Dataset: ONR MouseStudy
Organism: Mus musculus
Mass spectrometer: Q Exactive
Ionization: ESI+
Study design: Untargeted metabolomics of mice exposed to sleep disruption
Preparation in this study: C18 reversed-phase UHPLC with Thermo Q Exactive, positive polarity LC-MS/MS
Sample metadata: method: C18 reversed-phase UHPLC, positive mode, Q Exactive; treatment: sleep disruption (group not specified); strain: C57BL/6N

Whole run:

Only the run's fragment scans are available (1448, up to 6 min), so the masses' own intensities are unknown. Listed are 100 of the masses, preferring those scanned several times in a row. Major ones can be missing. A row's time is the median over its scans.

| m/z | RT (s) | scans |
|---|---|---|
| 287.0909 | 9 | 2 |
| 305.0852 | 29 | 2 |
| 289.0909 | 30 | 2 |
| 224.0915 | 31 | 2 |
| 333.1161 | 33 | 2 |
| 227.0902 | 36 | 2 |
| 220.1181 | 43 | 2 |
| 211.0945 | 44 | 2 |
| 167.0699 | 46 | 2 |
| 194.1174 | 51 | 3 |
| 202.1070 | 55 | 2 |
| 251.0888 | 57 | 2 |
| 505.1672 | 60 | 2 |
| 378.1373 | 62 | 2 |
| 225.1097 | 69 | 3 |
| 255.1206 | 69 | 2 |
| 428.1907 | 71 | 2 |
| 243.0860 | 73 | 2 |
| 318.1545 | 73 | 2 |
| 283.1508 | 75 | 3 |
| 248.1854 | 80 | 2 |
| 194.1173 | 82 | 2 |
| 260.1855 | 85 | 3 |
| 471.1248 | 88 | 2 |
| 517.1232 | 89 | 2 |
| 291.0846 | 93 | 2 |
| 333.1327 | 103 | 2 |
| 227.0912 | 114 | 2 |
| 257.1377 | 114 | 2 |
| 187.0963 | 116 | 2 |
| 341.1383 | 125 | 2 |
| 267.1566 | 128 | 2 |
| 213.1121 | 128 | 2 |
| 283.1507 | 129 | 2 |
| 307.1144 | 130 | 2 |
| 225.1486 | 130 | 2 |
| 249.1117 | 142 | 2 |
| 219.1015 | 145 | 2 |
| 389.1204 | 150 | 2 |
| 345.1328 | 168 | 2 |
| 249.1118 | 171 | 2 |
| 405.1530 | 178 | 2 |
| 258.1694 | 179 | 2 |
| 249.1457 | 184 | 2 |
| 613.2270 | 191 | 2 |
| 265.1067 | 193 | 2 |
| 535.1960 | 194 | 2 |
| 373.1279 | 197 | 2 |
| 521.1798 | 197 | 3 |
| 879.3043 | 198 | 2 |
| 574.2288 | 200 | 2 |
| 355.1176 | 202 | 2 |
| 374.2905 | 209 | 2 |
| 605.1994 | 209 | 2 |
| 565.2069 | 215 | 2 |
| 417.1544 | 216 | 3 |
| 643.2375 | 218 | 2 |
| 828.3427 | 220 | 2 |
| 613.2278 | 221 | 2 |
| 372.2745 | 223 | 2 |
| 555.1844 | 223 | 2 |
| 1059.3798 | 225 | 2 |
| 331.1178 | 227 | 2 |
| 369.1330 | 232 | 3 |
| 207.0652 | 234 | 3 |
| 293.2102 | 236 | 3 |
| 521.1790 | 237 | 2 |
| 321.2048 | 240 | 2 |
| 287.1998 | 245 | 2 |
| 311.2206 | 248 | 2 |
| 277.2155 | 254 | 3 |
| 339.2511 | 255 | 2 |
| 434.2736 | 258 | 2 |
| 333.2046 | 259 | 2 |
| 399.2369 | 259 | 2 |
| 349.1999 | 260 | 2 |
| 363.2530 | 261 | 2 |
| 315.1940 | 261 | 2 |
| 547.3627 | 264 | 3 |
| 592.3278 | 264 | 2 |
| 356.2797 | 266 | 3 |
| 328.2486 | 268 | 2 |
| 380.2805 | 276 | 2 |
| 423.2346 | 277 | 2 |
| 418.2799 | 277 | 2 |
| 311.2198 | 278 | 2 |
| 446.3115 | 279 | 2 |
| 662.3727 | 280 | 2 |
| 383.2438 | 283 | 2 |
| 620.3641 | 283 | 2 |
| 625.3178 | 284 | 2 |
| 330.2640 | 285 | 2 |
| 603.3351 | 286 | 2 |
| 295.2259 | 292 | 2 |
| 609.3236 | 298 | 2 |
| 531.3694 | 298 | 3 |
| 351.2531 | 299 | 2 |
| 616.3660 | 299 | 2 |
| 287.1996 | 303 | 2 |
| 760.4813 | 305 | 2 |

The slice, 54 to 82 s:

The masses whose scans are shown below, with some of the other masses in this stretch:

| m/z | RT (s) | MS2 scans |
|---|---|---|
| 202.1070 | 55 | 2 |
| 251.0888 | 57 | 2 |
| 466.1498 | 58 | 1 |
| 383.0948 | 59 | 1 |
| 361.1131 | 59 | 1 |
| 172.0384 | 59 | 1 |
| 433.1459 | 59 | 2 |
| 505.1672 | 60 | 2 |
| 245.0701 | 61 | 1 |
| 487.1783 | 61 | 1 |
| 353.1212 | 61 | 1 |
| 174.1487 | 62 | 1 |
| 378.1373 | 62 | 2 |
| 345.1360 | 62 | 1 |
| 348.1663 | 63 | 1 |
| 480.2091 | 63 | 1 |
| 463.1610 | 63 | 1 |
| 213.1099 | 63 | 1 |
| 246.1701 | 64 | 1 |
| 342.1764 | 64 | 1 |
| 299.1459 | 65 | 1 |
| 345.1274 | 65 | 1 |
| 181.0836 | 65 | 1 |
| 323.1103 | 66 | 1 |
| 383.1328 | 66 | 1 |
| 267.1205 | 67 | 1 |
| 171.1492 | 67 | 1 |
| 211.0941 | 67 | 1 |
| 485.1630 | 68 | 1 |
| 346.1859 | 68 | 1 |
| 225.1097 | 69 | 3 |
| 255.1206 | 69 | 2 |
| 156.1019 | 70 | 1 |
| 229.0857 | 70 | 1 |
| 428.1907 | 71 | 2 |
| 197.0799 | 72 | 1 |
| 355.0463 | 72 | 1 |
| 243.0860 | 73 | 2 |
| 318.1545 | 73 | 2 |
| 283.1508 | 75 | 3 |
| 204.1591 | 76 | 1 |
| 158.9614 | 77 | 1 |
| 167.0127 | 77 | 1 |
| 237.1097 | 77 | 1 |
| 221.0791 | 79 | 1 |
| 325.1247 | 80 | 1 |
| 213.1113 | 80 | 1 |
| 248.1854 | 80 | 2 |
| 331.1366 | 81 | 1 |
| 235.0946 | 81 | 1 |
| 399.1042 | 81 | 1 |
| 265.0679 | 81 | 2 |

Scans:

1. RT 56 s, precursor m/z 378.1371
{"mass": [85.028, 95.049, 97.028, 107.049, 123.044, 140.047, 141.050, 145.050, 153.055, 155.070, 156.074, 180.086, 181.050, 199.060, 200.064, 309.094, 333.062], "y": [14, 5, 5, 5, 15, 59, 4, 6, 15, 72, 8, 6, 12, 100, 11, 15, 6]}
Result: Glucosyringic acid, COc1cc(C(=O)O)cc(OC)c1OC1OC(CO)C(O)C(O)C1O or a close isomer (C15H20O10, [M+NH4]+). Class: Tannins.
Chance of each structure for C15H20O10 [M+NH4]+:
  Glucosyringic acid, COc1cc(C(=O)O)cc(OC)c1OC1OC(CO)C(O)C(O)C1O 0.40
  Benzoic acid + 1O, 2MeO, O-Hex, COc1cc(C(=O)OC2OC(CO)C(O)C(O)C2O)cc(OC)c1O 0.12
  something else 0.48
Peak assignments:
  199.060: C9H11O5+
  181.050: C9H9O4+
  180.086: C6H14NO5+
  155.070: C8H11O3+
  153.055: C8H9O3+
  145.050: C6H9O4+
  140.047: C7H8O3+•
  123.044: C7H7O2+
  107.049: C7H7O+
  97.028: C5H5O2+
  95.049: C6H7O+
  85.028: C4H5O2+

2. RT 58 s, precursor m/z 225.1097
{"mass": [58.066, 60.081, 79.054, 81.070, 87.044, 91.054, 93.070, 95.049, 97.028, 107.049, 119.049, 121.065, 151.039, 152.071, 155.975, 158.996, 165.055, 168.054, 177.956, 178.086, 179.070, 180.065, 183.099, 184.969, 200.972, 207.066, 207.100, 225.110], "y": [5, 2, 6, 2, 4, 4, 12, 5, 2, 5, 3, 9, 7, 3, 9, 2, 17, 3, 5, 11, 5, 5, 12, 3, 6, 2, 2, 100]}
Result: Tentative composition C10H18NaO4+. A better scan would help confirm this.

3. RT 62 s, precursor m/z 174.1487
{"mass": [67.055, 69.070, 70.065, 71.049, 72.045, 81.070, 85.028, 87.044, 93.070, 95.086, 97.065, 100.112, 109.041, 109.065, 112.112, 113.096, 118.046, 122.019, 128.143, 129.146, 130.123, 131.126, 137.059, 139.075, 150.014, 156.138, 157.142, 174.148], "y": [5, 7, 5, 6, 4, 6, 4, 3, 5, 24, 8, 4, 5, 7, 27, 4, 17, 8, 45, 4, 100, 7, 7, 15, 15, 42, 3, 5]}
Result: Ion C9H20NO2+, likely [M+H]+ of C9H19NO2; structure open.
Peak assignments:
  174.148: precursor
  156.138: C9H18NO+
  130.123: C7H16NO+
  128.143: C8H18N+
  113.096: C7H13O+
  112.112: C7H14N+
  97.065: C6H9O+
  95.086: C7H11+
  93.070: C7H9+
  81.070: C6H9+
  72.045: C3H6NO+
  71.049: C4H7O+
  70.065: C4H8N+
  69.070: C5H9+
  67.055: C5H7+

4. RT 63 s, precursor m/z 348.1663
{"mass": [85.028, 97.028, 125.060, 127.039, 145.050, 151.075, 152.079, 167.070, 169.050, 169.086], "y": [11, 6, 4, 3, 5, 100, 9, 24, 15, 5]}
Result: Likely COc1cc(CCO)ccc1OC1OC(CO)C(O)C(O)C1O or a close isomer (C15H22O8, [M+NH4]+). Class: Organooxygen compounds.
Chance of each structure for C15H22O8 [M+NH4]+:
  COc1cc(CCO)ccc1OC1OC(CO)C(O)C(O)C1O 0.12
  COc1cc(CCOC2OC(CO)C(O)C(O)C2O)ccc1O 0.08
  COc1ccc(CCO)cc1OC1OC(CO)C(O)C(O)C1O (in silico) 0.03
  something else 0.77
Peak assignments:
  169.086: C9H13O3+
  169.050: C8H9O4+
  167.070: C9H11O3+
  151.075: C9H11O2+
  145.050: C6H9O4+
  125.060: C7H9O2+
  97.028: C5H5O2+
  85.028: C4H5O2+

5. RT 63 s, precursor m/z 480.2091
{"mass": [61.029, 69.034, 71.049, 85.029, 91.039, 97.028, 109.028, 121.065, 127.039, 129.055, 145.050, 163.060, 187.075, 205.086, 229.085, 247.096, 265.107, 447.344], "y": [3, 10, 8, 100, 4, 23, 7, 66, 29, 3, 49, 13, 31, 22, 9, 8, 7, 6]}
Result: Tentatively OCC1OC(OCCc2ccc(OC3OC(CO)C(O)C(O)C3O)cc2)C(O)C(O)C1O or a related isomer (C20H30O12, [M+NH4]+).
Peak assignments:
  247.096: C14H15O4+
  229.085: C14H13O3+
  205.086: C12H13O3+
  187.075: C12H11O2+
  163.060: C6H11O5+
  145.050: C6H9O4+
  127.039: C6H7O3+
  121.065: C8H9O+
  109.028: C6H5O2+
  97.028: C5H5O2+
  85.029: C4H5O2+
  71.049: C4H7O+
  69.034: C4H5O+

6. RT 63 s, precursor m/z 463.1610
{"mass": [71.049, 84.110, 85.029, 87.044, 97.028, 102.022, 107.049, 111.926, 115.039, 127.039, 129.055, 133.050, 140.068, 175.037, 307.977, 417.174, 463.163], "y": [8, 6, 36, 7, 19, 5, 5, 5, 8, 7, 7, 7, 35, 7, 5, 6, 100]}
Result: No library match. No formula scored well. Small ions: 115.039 C5H7O3+, 87.044 C4H7O2+, 85.029 C4H5O2+.

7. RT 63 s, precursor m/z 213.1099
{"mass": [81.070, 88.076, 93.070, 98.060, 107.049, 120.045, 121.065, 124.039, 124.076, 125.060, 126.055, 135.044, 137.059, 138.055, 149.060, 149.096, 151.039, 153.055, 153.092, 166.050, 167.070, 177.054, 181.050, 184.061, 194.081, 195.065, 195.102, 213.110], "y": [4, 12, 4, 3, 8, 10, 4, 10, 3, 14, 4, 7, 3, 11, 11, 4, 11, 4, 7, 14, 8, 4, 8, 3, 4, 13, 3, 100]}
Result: Tentative composition C9H18NaO4+. This spectrum alone may not be enough to confirm it.

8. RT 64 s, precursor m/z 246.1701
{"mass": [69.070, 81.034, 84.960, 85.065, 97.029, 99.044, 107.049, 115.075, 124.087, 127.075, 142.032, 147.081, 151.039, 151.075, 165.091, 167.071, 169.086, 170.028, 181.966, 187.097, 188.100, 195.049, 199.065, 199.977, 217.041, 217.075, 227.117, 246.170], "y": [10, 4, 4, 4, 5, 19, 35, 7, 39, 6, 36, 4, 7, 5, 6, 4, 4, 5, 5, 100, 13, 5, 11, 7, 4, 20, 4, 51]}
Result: Ion formula C12H24NO4+; adduct and structure open.
Peak assignments:
  246.170: precursor
  187.097: C9H15O4+
  169.086: C9H13O3+
  165.091: C10H13O2+
  151.075: C9H11O2+
  127.075: C7H11O2+
  115.075: C6H11O2+
  107.049: C7H7O+
  99.044: C5H7O2+
  97.029: C5H5O2+
  69.070: C5H9+

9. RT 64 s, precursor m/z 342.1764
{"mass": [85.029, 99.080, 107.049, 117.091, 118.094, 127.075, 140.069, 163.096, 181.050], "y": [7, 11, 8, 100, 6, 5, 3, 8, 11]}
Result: Ion C13H28NO9+, likely [M+NH4]+ of C13H24O9; structure open. Class: Fatty Acyls.
Peak assignments:
  181.050: C9H9O4+
  163.096: C7H15O4+
  127.075: C7H11O2+
  117.091: C6H13O2+
  107.049: C7H7O+
  99.080: C6H11O+
  85.029: C4H5O2+

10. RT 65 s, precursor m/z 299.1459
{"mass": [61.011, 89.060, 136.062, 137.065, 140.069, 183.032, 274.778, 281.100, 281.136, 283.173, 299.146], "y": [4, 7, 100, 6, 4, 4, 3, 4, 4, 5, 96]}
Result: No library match. No formula scored well. Small ions: 89.060 C4H9O2+.

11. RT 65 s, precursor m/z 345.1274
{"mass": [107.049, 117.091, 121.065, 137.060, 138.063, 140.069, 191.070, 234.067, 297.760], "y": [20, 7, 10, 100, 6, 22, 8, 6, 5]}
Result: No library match. Ranked ion formulas (unconfirmed): C12H22N2NaO8+, score 0.09. Small ions: 121.065 C8H9O+, 107.049 C7H7O+.

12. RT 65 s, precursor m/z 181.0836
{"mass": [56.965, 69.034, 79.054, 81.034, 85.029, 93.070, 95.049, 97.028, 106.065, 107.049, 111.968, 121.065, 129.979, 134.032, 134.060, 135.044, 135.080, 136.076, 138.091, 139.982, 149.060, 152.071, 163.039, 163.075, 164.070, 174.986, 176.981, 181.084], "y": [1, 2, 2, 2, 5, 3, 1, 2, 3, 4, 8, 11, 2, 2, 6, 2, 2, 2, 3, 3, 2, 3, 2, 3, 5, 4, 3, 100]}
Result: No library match. No formula scored well. Small ions: 152.071 C8H10NO2+, 106.065 C7H8N+, 85.029 C4H5O2+, 69.034 C4H5O+.

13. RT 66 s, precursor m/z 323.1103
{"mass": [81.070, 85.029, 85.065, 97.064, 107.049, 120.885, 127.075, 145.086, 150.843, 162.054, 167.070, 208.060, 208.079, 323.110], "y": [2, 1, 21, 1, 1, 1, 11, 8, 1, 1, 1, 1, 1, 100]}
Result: Tentatively Salidroside, OCC1OC(OCCc2ccc(O)cc2)C(O)C(O)C1O or a related isomer (C14H20O7, [M+Na]+). This ion alone may not settle the call.
Peak assignments:
  323.110: precursor
  167.070: C9H11O3+
  145.086: C7H13O3+
  127.075: C7H11O2+
  107.049: C7H7O+
  85.065: C5H9O+
  85.029: C4H5O2+
  81.070: C6H9+

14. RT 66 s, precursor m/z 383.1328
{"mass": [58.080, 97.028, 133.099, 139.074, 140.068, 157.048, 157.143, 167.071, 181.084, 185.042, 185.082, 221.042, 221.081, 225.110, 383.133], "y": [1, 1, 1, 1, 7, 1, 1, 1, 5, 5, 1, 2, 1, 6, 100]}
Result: Tentative composition C16H24NaO9+.
Peak assignments:
  383.133: precursor
  225.110: C10H18NaO4+
  221.081: C12H13O4+
  221.042: C9H10NaO5+
  185.082: C9H13O4+
  185.042: C6H10NaO5+
  181.084: C8H14NaO3+
  167.071: C9H11O3+
  97.028: C5H5O2+

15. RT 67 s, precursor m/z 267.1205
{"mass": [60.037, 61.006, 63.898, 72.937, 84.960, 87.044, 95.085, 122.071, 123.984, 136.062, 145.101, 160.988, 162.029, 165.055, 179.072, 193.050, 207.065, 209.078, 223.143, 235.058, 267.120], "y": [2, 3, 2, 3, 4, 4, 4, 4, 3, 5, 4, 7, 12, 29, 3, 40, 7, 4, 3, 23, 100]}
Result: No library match. No formula scored well. Small ions: 122.071 C6H8N3+, 95.085 C7H11+, 87.044 C4H7O2+.

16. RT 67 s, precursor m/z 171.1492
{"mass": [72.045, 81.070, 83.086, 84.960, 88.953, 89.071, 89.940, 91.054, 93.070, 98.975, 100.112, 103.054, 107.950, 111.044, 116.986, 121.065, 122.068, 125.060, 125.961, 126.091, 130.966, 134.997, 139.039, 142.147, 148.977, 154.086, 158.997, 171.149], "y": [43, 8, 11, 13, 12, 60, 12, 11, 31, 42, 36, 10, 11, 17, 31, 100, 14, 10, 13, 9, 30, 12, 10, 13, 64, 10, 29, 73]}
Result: Tentative composition C9H19N2O+. Much of the strong signal is not assigned to this ion.

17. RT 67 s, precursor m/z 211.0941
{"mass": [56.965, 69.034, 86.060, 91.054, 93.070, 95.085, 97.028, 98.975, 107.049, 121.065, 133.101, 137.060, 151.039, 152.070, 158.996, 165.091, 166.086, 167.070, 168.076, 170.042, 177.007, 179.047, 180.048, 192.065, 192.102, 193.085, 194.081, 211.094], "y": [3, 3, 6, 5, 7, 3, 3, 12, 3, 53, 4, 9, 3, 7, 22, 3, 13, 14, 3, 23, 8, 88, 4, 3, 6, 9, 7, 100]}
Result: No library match. No formula scored well. Small ions: 86.060 C4H8NO+.

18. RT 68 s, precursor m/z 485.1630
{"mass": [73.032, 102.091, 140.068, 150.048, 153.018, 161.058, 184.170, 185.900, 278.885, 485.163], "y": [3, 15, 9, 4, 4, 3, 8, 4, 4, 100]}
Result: Tentative composition C20H30NaO12+. This ion alone may not settle the call.

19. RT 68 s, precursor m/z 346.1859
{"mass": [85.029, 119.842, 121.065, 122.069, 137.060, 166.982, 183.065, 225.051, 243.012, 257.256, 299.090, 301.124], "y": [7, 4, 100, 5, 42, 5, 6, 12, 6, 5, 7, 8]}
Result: Tentatively Cc1cc(O)c(C(C)C)cc1OC1OC(CO)C(O)C(O)C1O or a related isomer (C16H24O7, [M+NH4]+).
Peak assignments:
  183.065: C9H11O4+
  121.065: C8H9O+
  85.029: C4H5O2+

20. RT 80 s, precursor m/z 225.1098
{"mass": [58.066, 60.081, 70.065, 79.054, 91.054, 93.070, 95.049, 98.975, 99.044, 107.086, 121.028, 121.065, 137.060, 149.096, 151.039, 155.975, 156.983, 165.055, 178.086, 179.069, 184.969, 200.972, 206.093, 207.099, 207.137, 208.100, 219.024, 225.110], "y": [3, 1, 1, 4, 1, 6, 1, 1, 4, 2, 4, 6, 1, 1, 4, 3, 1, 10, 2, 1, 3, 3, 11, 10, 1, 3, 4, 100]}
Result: Tentative composition C10H18NaO4+. A better scan would help confirm this.

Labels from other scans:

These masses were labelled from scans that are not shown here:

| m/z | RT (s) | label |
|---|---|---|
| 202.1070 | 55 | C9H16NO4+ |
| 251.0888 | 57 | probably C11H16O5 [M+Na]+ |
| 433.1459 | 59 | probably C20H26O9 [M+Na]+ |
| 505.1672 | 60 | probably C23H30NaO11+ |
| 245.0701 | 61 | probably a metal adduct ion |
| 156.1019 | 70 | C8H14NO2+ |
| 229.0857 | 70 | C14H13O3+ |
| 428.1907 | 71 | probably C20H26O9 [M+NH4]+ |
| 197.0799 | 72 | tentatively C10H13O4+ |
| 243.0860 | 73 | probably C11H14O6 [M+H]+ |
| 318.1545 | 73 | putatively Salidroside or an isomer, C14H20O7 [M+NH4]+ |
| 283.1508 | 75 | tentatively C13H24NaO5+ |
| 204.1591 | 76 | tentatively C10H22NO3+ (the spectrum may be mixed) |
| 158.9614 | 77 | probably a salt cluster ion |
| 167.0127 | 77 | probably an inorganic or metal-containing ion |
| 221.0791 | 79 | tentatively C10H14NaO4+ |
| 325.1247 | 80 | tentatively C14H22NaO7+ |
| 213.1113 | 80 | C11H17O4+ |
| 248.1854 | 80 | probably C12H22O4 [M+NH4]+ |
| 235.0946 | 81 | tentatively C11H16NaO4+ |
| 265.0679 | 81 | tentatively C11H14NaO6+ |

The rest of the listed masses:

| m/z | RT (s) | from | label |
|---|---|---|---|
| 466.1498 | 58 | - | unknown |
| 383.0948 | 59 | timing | probably [M+Na]+ of the molecule that gives 378.1373 (Glucosyringic acid or an isomer) |
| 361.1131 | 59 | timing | probably [M+H]+ of the molecule that gives 378.1373 (Glucosyringic acid or an isomer) |
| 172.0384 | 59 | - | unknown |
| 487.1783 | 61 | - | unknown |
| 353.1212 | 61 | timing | probably [M+Na]+ of the molecule that gives 348.1663 (likely COc1cc(CCO)ccc1OC1OC(CO)C(O)C(O)C1O or an isomer) |
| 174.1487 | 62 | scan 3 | probably C9H19NO2 [M+H]+ |
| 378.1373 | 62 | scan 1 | Glucosyringic acid or an isomer, C15H20O10 [M+NH4]+ |
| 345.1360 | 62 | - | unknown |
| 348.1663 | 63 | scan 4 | likely COc1cc(CCO)ccc1OC1OC(CO)C(O)C(O)C1O or an isomer, C15H22O8 [M+NH4]+ |
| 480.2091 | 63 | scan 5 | tentatively OCC1OC(OCCc2ccc(OC3OC(CO)C(O)C(O)C3O)cc2)C(O)C(O)C1O or an isomer, C20H30O12 [M+NH4]+ |
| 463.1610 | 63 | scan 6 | unknown |
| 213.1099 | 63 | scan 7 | tentatively C9H18NaO4+ |
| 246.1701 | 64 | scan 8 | C12H24NO4+ |
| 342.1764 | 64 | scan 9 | probably C13H24O9 [M+NH4]+ |
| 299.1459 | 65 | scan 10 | unknown |
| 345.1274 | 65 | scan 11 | unknown |
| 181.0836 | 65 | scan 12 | unknown |
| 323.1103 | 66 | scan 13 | tentatively Salidroside or an isomer, C14H20O7 [M+Na]+ |
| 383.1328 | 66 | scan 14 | tentatively C16H24NaO9+ |
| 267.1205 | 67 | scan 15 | unknown |
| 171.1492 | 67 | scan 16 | tentatively C9H19N2O+ (the spectrum may be mixed) |
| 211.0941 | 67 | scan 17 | unknown |
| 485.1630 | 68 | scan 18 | tentatively C20H30NaO12+ |
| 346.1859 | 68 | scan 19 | tentatively Cc1cc(O)c(C(C)C)cc1OC1OC(CO)C(O)C(O)C1O or an isomer, C16H24O7 [M+NH4]+ |
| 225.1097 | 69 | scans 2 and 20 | tentatively C10H18NaO4+ |
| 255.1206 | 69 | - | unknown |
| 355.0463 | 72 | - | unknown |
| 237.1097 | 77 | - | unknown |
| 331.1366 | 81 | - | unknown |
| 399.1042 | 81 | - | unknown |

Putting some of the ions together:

- At 62 s, 3 masses probably come from one molecule, Glucosyringic acid or an isomer (C15H20O10): 378.1373 [M+NH4]+, 361.1131 [M+H]+ and 383.0948 [M+Na]+.
- At 63 s, 2 masses probably come from one molecule, likely COc1cc(CCO)ccc1OC1OC(CO)C(O)C(O)C1O or an isomer (C15H22O8): 348.1663 [M+NH4]+ and 353.1212 [M+Na]+.